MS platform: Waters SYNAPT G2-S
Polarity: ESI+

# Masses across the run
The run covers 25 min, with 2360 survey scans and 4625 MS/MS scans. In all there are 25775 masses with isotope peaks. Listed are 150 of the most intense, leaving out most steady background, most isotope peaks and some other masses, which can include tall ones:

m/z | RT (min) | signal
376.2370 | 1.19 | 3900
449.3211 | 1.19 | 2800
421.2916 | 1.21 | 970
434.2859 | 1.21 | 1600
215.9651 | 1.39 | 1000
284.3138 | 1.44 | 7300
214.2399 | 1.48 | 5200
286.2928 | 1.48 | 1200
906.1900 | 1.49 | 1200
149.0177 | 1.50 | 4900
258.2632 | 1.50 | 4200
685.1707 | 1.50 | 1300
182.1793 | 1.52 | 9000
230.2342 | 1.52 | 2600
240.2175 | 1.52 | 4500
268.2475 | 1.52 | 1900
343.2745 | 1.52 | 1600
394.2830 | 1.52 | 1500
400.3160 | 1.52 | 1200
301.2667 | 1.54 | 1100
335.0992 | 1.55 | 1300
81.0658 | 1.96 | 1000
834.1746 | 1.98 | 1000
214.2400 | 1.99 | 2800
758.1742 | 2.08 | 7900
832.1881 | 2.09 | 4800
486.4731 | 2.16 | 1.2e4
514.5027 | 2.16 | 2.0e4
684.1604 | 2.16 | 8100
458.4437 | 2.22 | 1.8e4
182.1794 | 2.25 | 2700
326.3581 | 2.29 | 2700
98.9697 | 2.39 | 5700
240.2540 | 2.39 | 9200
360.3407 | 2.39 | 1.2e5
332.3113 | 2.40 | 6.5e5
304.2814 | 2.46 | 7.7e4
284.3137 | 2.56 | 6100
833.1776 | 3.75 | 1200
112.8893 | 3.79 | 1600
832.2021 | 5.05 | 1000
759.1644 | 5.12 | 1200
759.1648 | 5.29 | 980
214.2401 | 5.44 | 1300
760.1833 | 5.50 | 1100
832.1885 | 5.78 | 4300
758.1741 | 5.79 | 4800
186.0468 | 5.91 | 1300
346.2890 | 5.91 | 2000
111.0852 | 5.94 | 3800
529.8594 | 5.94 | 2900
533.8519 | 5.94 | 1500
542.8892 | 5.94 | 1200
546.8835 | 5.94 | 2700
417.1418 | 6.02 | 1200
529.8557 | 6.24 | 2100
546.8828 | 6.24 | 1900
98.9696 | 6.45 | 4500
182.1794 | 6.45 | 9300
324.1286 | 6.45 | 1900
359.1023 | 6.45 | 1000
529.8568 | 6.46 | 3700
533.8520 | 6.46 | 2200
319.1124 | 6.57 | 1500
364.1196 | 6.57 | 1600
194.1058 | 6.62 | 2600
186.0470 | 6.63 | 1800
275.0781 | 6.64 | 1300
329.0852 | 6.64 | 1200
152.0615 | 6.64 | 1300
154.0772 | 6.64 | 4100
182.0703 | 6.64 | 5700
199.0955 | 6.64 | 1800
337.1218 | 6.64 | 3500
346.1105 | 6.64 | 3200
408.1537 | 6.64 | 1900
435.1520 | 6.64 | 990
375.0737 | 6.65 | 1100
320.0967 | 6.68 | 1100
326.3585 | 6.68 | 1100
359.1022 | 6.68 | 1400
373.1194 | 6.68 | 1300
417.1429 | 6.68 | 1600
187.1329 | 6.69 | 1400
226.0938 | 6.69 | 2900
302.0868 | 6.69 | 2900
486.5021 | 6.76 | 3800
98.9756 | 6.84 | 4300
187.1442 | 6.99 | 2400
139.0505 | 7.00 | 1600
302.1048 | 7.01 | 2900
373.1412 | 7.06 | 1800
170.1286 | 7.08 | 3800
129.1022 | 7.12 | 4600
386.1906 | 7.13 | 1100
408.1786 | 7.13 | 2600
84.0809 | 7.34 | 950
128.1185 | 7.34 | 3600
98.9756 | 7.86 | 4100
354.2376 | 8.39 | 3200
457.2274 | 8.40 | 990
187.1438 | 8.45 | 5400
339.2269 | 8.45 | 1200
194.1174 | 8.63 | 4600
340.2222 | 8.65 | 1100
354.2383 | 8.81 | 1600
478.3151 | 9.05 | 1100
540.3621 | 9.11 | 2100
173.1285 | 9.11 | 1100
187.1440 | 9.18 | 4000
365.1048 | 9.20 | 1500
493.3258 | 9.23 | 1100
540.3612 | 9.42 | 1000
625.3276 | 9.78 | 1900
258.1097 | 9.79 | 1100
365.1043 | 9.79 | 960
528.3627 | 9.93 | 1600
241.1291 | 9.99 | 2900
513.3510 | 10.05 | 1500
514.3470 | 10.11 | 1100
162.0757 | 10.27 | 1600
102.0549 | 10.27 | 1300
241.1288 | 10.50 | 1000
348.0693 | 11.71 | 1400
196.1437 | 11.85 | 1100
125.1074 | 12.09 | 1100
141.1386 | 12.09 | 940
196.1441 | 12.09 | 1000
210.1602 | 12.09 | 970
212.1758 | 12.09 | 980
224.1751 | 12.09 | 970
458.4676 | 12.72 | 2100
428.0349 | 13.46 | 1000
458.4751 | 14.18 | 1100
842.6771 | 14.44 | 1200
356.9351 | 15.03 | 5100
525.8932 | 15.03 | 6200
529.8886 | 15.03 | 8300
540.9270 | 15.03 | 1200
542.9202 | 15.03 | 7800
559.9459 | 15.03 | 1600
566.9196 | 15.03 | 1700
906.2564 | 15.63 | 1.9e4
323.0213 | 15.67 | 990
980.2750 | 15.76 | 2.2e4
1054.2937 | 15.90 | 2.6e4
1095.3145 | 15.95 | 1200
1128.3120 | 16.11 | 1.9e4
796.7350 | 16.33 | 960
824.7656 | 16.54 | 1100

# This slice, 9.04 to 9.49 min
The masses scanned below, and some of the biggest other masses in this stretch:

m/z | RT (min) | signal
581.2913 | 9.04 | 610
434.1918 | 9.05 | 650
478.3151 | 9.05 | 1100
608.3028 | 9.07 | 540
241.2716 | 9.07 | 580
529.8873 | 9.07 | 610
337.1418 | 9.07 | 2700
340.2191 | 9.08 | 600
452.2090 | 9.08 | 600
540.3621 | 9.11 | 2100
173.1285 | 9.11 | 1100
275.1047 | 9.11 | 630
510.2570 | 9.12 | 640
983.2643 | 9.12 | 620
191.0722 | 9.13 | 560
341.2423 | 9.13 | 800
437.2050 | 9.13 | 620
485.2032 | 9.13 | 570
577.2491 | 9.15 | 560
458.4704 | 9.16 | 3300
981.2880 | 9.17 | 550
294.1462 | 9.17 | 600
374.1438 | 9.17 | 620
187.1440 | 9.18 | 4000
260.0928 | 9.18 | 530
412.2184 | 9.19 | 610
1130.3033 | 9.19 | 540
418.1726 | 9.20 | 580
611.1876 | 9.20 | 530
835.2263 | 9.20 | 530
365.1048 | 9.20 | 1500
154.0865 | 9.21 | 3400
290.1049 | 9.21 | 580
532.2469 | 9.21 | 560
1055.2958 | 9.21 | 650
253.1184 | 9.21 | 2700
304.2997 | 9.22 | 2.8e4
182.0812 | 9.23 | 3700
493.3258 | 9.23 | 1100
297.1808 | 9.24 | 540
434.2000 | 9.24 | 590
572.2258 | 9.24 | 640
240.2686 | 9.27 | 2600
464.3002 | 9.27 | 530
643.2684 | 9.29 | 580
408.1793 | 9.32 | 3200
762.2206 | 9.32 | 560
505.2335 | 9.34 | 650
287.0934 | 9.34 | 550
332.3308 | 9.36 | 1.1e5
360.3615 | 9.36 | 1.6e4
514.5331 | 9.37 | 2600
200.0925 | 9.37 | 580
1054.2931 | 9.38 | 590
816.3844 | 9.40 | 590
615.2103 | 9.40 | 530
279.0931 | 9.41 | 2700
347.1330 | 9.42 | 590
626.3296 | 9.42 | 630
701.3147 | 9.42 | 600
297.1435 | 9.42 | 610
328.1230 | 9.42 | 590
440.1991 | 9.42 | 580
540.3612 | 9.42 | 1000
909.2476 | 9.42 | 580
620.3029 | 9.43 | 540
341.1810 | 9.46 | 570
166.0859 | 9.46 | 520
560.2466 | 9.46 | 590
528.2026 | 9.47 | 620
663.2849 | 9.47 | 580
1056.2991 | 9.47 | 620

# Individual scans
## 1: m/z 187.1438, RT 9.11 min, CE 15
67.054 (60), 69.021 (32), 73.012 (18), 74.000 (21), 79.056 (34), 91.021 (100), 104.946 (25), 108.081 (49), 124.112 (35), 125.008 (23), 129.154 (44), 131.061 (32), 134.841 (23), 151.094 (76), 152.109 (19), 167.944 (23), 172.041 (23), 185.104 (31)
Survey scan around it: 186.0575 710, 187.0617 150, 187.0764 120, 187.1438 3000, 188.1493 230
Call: Fragments with one fitting formula: 124.112 C8H14N+.

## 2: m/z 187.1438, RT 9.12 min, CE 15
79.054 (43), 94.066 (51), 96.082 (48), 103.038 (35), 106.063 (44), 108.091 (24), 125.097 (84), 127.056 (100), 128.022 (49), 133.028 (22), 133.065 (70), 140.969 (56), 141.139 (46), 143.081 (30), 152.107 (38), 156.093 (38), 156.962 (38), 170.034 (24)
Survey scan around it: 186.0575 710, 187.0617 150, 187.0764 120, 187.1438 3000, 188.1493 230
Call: Mass differences fit H2O + NH3 to 152.107, CH2O2 to 141.139, C3H9NO2 to 96.082. Fragments with one fitting formula: 141.139 C8H17N2+, 96.082 C6H10N+.

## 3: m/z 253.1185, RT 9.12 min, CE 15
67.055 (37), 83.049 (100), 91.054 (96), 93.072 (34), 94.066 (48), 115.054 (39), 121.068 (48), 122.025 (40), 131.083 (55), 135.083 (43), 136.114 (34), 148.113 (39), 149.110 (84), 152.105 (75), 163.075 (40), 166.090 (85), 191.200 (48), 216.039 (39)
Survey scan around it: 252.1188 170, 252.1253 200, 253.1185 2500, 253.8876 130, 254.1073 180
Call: Fragments with one fitting formula: 94.066 C6H8N+, 67.055 C5H7+.

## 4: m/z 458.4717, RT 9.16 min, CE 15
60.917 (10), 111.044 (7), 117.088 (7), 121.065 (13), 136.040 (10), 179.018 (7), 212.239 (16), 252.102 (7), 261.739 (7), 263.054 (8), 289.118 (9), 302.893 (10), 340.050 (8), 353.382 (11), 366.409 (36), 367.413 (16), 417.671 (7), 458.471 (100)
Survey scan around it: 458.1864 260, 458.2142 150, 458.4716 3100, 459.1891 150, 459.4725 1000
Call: Ion C32H60N+, likely [M]+ of C32H60N; structure open.

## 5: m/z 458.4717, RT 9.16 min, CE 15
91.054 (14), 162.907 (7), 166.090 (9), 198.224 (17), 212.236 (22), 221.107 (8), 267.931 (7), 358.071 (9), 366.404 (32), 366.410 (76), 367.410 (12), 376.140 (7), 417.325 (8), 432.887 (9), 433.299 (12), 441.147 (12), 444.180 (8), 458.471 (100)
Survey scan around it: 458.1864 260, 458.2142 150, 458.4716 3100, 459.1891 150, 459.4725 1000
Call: Tentative composition C32H60N+. Estimated probability 0.57.
Candidates for C32H60N [M]+, with the chance of each: benzyl-didodecyl-methylazanium, CCCCCCCCCCCC[N+](C)(CCCCCCCCCCCC)Cc1ccccc1, p=0.38; something else, p=0.62
Peak formulas, by exact mass: 458.471 C32H60N+ (precursor); 366.410 C25H52N+ (loss of C7H8); 366.404 C25H52N+ (loss of C7H8); 212.236 C14H30N+; 91.054 C7H7+

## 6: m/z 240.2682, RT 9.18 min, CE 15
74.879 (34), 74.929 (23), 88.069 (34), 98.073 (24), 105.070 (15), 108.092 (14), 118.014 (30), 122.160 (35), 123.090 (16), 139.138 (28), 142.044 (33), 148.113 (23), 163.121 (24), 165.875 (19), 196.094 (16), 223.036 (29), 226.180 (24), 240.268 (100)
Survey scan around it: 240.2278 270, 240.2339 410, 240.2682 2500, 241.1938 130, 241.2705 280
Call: Tentative composition C16H34N+. Possibly formed in the source. Some main peaks are unassigned, so the spectrum may be mixed.

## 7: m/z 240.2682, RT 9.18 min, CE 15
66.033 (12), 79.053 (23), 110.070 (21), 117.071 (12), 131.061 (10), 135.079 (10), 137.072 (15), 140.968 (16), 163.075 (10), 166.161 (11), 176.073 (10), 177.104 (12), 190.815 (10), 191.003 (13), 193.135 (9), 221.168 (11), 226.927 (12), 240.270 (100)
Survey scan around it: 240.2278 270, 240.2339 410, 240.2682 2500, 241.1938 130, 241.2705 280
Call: Tentative composition C16H34N+. Possibly formed in the source.

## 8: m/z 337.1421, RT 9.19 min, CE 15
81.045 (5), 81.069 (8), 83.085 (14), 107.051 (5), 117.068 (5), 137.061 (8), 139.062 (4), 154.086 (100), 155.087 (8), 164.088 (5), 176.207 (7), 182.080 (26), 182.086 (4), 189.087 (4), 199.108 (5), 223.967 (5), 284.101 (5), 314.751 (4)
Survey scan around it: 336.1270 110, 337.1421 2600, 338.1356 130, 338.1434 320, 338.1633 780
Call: Fragments with one fitting formula: 83.085 C6H11+. Formula candidates: C13H25N2O6S+, score 0.10.

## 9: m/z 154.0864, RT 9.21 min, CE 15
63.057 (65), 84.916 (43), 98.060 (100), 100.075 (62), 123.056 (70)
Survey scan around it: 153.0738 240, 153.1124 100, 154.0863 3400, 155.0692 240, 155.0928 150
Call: Tentative composition C8H12NO2+.

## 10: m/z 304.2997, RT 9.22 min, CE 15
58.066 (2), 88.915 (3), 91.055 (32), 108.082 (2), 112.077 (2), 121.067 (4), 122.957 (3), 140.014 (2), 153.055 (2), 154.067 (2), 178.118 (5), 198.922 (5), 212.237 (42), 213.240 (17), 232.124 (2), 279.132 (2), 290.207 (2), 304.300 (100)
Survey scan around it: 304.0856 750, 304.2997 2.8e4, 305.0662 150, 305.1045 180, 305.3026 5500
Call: Tentatively Benzododecinium, CCCCCCCCCCCC[N+](C)(C)Cc1ccccc1 or a related isomer (C21H38N, [M]+). Estimated probability 0.58. Class: Benzene and substituted derivatives. A better scan would help confirm this.
Peak formulas, by exact mass: 304.300 C21H38N+ (precursor); 212.237 C14H30N+ (loss of C7H8); 108.082 C7H10N+; 91.055 C7H7+; 58.066 C3H8N+

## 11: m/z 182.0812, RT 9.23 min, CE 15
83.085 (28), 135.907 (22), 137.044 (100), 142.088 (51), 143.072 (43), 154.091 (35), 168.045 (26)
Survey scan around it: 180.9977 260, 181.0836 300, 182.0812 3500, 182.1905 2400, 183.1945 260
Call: Tentative composition C9H12NO3+. Some main peaks are unassigned, so the spectrum may be mixed.

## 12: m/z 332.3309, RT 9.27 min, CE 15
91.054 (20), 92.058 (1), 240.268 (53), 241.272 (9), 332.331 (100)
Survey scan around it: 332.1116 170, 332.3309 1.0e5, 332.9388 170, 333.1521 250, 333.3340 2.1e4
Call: Benzyl-dimethyl-tetradecylammonium, CCCCCCCCCCCCCC[N+](C)(C)Cc1ccccc1 or a close isomer (C23H42N, [M]+). Estimated probability 0.90. Class: Benzene and substituted derivatives. A better scan would help confirm this.
Peak formulas, by exact mass: 332.331 C23H42N+ (precursor); 240.268 C16H34N+ (loss of C7H8); 91.054 C7H7+

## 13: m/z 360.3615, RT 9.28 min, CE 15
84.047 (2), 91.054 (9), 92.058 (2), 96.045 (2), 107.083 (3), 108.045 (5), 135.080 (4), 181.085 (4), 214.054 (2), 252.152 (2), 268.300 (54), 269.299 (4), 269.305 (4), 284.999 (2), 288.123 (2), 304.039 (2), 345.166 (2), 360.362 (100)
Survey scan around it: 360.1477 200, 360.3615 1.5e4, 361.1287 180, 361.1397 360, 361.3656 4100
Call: Tentatively Cetalkonium, CCCCCCCCCCCCCCCC[N+](C)(C)Cc1ccccc1 or a related isomer (C25H46N, [M]+). Estimated probability 0.62. Class: Benzene and substituted derivatives.
Peak formulas, by exact mass: 360.362 C25H46N+ (precursor); 268.300 C18H38N+ (loss of C7H8); 107.083 C8H11+; 91.054 C7H7+

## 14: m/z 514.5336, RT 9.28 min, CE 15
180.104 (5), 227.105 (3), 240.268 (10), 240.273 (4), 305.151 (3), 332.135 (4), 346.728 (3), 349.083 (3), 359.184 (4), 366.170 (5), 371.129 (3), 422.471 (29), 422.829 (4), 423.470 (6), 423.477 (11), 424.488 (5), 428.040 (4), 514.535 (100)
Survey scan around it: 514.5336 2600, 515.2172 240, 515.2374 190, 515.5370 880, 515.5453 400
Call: Tentative composition C36H68N+.

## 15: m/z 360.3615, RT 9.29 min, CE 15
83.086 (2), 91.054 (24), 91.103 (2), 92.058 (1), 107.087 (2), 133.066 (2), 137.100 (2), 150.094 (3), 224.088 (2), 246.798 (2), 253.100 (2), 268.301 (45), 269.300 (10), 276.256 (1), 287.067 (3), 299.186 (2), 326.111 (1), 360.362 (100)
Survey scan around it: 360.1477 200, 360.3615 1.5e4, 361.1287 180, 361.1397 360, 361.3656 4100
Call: Tentatively Cetalkonium, CCCCCCCCCCCCCCCC[N+](C)(C)Cc1ccccc1 or a related isomer (C25H46N, [M]+). A better scan would help confirm this. Estimated probability 0.58.
Peak formulas, by exact mass: 360.362 C25H46N+ (precursor); 268.301 C18H38N+ (loss of C7H8); 107.087 C8H11+; 91.054 C7H7+

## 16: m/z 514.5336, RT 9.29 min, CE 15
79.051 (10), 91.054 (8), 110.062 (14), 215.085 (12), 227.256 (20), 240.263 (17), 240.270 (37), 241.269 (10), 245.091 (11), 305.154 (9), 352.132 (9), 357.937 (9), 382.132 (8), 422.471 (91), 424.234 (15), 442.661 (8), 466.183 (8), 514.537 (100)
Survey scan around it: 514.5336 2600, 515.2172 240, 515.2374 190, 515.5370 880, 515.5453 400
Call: Formula candidates: C36H68N+, score 0.19.

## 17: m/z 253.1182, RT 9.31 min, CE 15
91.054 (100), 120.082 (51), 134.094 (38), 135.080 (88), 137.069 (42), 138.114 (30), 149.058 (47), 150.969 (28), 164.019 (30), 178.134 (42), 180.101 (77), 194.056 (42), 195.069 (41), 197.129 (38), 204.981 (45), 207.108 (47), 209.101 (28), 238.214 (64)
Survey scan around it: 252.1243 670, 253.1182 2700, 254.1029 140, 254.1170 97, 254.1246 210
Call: Tentative composition C12H17N2O4+. This spectrum alone may not be enough to confirm it. Estimated probability 0.71.
Candidates for C12H16N2O4 [M+H]+, with the chance of each: Ser-phe, NC(CO)C(=O)NC(Cc1ccccc1)C(=O)O, p=0.22; something else, p=0.78
Peak formulas, by exact mass: 197.129 C10H17N2O2+ (loss of C2O2); 180.101 C10H14NO2+ (loss of C2H3NO2); 149.058 C9H9O2+; 137.069 C7H9N2O+; 135.080 C9H11O+; 134.094 C9H12N+; 120.082 C8H10N+; 91.054 C7H7+

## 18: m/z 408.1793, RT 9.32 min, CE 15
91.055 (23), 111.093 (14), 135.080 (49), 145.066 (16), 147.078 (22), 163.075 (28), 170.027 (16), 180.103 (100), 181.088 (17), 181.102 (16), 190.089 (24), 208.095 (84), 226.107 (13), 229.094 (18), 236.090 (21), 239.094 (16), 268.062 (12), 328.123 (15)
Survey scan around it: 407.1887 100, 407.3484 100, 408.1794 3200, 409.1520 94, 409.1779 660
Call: Fragments with one fitting formula: 111.093 C6H11N2+.

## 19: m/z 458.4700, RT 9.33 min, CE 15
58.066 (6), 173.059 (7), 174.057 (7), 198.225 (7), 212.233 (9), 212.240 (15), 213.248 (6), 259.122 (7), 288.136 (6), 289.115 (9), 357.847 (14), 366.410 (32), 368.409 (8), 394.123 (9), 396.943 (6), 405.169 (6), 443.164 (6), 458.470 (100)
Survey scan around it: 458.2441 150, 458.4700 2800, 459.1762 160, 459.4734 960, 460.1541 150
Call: Tentative composition C32H60N+.

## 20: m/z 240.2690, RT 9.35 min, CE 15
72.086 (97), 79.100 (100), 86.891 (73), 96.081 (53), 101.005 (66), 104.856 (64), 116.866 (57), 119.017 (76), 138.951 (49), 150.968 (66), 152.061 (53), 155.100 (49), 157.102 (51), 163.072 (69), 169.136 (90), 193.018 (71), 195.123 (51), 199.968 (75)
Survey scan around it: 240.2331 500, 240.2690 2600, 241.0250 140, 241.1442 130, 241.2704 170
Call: Tentative composition C16H34N+. Possibly formed in the source. Some main peaks are unassigned, so the spectrum may be mixed.

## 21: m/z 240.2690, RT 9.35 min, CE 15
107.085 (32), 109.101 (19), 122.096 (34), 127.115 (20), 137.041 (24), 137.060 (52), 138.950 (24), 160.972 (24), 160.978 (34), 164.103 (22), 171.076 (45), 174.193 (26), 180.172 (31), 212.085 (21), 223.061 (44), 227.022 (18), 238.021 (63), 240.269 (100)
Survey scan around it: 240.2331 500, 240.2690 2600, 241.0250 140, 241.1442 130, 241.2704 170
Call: Composition C16H34N+; not identified further. Possibly formed in the source. Some main peaks are unassigned, so the spectrum may be mixed.

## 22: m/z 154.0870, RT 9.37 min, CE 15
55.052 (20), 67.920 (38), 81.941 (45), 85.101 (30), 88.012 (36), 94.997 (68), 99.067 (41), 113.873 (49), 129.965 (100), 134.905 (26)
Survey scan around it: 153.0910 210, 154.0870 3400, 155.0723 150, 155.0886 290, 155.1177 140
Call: Tentative composition C8H12NO2+. A better scan would help confirm this. Some main peaks are unassigned, so the spectrum may be mixed.

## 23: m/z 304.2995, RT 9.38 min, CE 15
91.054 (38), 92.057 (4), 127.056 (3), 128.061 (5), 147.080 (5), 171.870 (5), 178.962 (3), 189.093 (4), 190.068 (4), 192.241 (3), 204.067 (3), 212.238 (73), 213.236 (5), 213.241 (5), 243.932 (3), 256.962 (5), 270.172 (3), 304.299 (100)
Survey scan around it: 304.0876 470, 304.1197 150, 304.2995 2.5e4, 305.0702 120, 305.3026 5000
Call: Tentatively Benzododecinium, CCCCCCCCCCCC[N+](C)(C)Cc1ccccc1 or a related isomer (C21H38N, [M]+). Estimated probability 0.62. Class: Benzene and substituted derivatives.
Peak formulas, by exact mass: 304.299 C21H38N+ (precursor); 212.238 C14H30N+ (loss of C7H8); 91.054 C7H7+

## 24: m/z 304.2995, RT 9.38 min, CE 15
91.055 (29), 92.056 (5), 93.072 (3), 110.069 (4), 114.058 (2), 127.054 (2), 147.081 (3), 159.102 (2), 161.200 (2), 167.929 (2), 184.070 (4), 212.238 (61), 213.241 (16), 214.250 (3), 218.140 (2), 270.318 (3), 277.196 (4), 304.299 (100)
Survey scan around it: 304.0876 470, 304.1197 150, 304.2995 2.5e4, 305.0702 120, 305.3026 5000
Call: Tentatively Benzododecinium, CCCCCCCCCCCC[N+](C)(C)Cc1ccccc1 or a related isomer (C21H38N, [M]+). Estimated probability 0.58. Class: Benzene and substituted derivatives. A better scan would help confirm this.
Peak formulas, by exact mass: 304.299 C21H38N+ (precursor); 214.250 C14H32N+ (loss of C7H6); 212.238 C14H30N+ (loss of C7H8); 91.055 C7H7+

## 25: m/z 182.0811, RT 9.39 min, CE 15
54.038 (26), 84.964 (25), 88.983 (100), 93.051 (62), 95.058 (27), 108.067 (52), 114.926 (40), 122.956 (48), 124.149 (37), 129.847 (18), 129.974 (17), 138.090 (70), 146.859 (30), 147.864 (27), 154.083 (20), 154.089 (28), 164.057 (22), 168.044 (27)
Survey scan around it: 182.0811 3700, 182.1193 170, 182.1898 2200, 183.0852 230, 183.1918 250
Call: Tentative composition C9H12NO3+. A better scan would help confirm this. Some main peaks are unassigned, so the spectrum may be mixed.

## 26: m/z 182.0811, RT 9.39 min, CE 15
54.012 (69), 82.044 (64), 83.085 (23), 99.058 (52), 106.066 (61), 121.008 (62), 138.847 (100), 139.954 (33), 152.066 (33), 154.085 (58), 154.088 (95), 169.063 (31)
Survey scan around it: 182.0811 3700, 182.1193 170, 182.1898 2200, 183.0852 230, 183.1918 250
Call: Tentative composition C9H12NO3+. A better scan would help confirm this. Some main peaks are unassigned, so the spectrum may be mixed.

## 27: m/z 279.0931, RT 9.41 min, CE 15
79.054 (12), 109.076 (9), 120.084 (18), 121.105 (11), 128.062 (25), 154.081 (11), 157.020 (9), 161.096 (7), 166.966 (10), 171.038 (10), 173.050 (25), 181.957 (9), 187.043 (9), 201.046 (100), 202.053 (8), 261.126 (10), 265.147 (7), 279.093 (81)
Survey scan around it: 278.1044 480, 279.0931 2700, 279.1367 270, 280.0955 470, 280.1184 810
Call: [M+H]+ of C18H15OP; best candidate, uncertain: Triphenylphosphine oxide, O=P(c1ccccc1)(c1ccccc1)c1ccccc1. Estimated probability 0.62. Class: Benzene and substituted derivatives.
Candidates for C18H15OP [M+H]+, with the chance of each: Triphenylphosphine oxide, O=P(c1ccccc1)(c1ccccc1)c1ccccc1, p=0.62; something else, p=0.38
Peak formulas, by exact mass: 279.093 C18H16OP+ (precursor); 201.046 C12H10OP+ (loss of C6H6)

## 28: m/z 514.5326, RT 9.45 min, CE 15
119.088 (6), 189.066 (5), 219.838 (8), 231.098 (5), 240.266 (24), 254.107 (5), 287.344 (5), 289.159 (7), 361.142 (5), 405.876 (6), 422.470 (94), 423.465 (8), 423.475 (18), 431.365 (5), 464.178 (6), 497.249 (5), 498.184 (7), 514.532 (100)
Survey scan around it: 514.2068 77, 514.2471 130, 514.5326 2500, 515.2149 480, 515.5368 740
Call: Tentative composition C36H68N+. Estimated probability 0.57.
Candidates for C36H68N [M]+, with the chance of each: benzyl-methyl-di(tetradecyl)azanium, CCCCCCCCCCCCCC[N+](C)(CCCCCCCCCCCCCC)Cc1ccccc1, p=0.29; something else, p=0.71
Peak formulas, by exact mass: 514.532 C36H68N+ (precursor); 422.470 C29H60N+ (loss of C7H8); 240.266 C16H34N+

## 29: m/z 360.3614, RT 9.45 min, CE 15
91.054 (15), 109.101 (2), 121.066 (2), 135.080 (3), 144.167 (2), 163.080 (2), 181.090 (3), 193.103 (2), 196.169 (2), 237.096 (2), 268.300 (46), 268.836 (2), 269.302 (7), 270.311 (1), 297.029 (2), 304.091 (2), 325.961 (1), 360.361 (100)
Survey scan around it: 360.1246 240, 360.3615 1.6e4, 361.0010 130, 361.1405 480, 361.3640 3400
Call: Tentatively Cetalkonium, CCCCCCCCCCCCCCCC[N+](C)(C)Cc1ccccc1 or a related isomer (C25H46N, [M]+). Estimated probability 0.58. Class: Benzene and substituted derivatives. A better scan would help confirm this.
Peak formulas, by exact mass: 360.361 C25H46N+ (precursor); 268.300 C18H38N+ (loss of C7H8); 109.101 C8H13+; 91.054 C7H7+

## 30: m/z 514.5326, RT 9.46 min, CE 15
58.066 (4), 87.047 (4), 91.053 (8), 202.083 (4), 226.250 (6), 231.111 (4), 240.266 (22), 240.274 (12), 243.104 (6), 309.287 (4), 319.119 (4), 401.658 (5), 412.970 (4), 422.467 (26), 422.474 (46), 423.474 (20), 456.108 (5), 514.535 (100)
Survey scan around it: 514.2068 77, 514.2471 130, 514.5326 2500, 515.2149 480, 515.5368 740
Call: Tentative composition C36H68N+. Estimated probability 0.57.
Candidates for C36H68N [M]+, with the chance of each: benzyl-methyl-di(tetradecyl)azanium, CCCCCCCCCCCCCC[N+](C)(CCCCCCCCCCCCCC)Cc1ccccc1, p=0.37; something else, p=0.63
Peak formulas, by exact mass: 514.535 C36H68N+ (precursor); 422.474 C29H60N+ (loss of C7H8); 422.467 C29H60N+ (loss of C7H8); 240.266 C16H34N+; 226.250 C15H32N+; 91.053 C7H7+; 58.066 C3H8N+

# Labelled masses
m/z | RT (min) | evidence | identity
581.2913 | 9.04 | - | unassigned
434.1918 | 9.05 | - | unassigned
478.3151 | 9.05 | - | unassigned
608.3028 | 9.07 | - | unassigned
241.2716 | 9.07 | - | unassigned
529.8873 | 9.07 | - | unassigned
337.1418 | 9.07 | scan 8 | unassigned
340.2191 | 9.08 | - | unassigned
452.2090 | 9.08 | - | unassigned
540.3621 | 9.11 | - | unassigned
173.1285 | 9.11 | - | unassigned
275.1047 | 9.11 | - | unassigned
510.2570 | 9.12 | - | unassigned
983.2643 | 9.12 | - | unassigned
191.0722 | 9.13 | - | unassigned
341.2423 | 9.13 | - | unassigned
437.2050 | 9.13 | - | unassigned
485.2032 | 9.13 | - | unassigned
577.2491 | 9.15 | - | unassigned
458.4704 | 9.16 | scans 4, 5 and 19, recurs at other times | probably C32H60N [M]+ (perhaps background, or a peak's tail)
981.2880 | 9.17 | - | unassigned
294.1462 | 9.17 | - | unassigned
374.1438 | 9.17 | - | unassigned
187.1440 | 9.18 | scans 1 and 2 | unassigned
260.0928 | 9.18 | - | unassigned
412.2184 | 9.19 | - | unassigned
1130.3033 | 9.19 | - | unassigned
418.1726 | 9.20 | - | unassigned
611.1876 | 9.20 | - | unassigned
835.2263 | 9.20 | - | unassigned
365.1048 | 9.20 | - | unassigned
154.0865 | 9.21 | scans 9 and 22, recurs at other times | tentatively C8H12NO2+ (perhaps background, or a peak's tail)
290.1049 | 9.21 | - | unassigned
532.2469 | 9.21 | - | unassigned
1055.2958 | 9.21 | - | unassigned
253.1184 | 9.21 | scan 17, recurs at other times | tentatively C12H17N2O4+ (perhaps background, or a peak's tail)
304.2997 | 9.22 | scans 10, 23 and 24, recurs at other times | tentatively Benzododecinium or an isomer, C21H38N [M]+, usually a lab contaminant (perhaps background, or a peak's tail)
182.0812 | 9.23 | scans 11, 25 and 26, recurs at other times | tentatively C9H12NO3+ (the spectrum may be mixed) (perhaps background, or a peak's tail)
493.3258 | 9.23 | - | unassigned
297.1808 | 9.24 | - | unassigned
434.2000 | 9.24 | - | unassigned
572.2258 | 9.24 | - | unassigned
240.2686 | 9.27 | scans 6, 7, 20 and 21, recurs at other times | tentatively C16H34N+ (the spectrum may be mixed) (perhaps background, or a peak's tail)
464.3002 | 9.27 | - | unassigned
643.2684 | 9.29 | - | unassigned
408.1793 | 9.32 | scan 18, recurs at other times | unassigned (perhaps background, or a peak's tail)
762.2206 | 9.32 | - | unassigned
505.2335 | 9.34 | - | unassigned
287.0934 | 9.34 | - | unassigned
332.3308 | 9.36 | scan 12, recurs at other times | likely Benzyl-dimethyl-tetradecylammonium or an isomer, C23H42N [M]+, usually a lab contaminant (perhaps background, or a peak's tail)
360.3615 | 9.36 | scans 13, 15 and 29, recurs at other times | tentatively Cetalkonium or an isomer, C25H46N [M]+, usually a lab contaminant (perhaps background, or a peak's tail)
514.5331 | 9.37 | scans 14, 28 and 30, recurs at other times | tentatively C36H68N+ (perhaps background, or a peak's tail)
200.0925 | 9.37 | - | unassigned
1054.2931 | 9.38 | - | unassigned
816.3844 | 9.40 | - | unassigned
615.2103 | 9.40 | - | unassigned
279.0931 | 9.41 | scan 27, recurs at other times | tentatively Triphenylphosphine oxide, C18H15OP [M+H]+, usually a lab contaminant (perhaps background, or a peak's tail)
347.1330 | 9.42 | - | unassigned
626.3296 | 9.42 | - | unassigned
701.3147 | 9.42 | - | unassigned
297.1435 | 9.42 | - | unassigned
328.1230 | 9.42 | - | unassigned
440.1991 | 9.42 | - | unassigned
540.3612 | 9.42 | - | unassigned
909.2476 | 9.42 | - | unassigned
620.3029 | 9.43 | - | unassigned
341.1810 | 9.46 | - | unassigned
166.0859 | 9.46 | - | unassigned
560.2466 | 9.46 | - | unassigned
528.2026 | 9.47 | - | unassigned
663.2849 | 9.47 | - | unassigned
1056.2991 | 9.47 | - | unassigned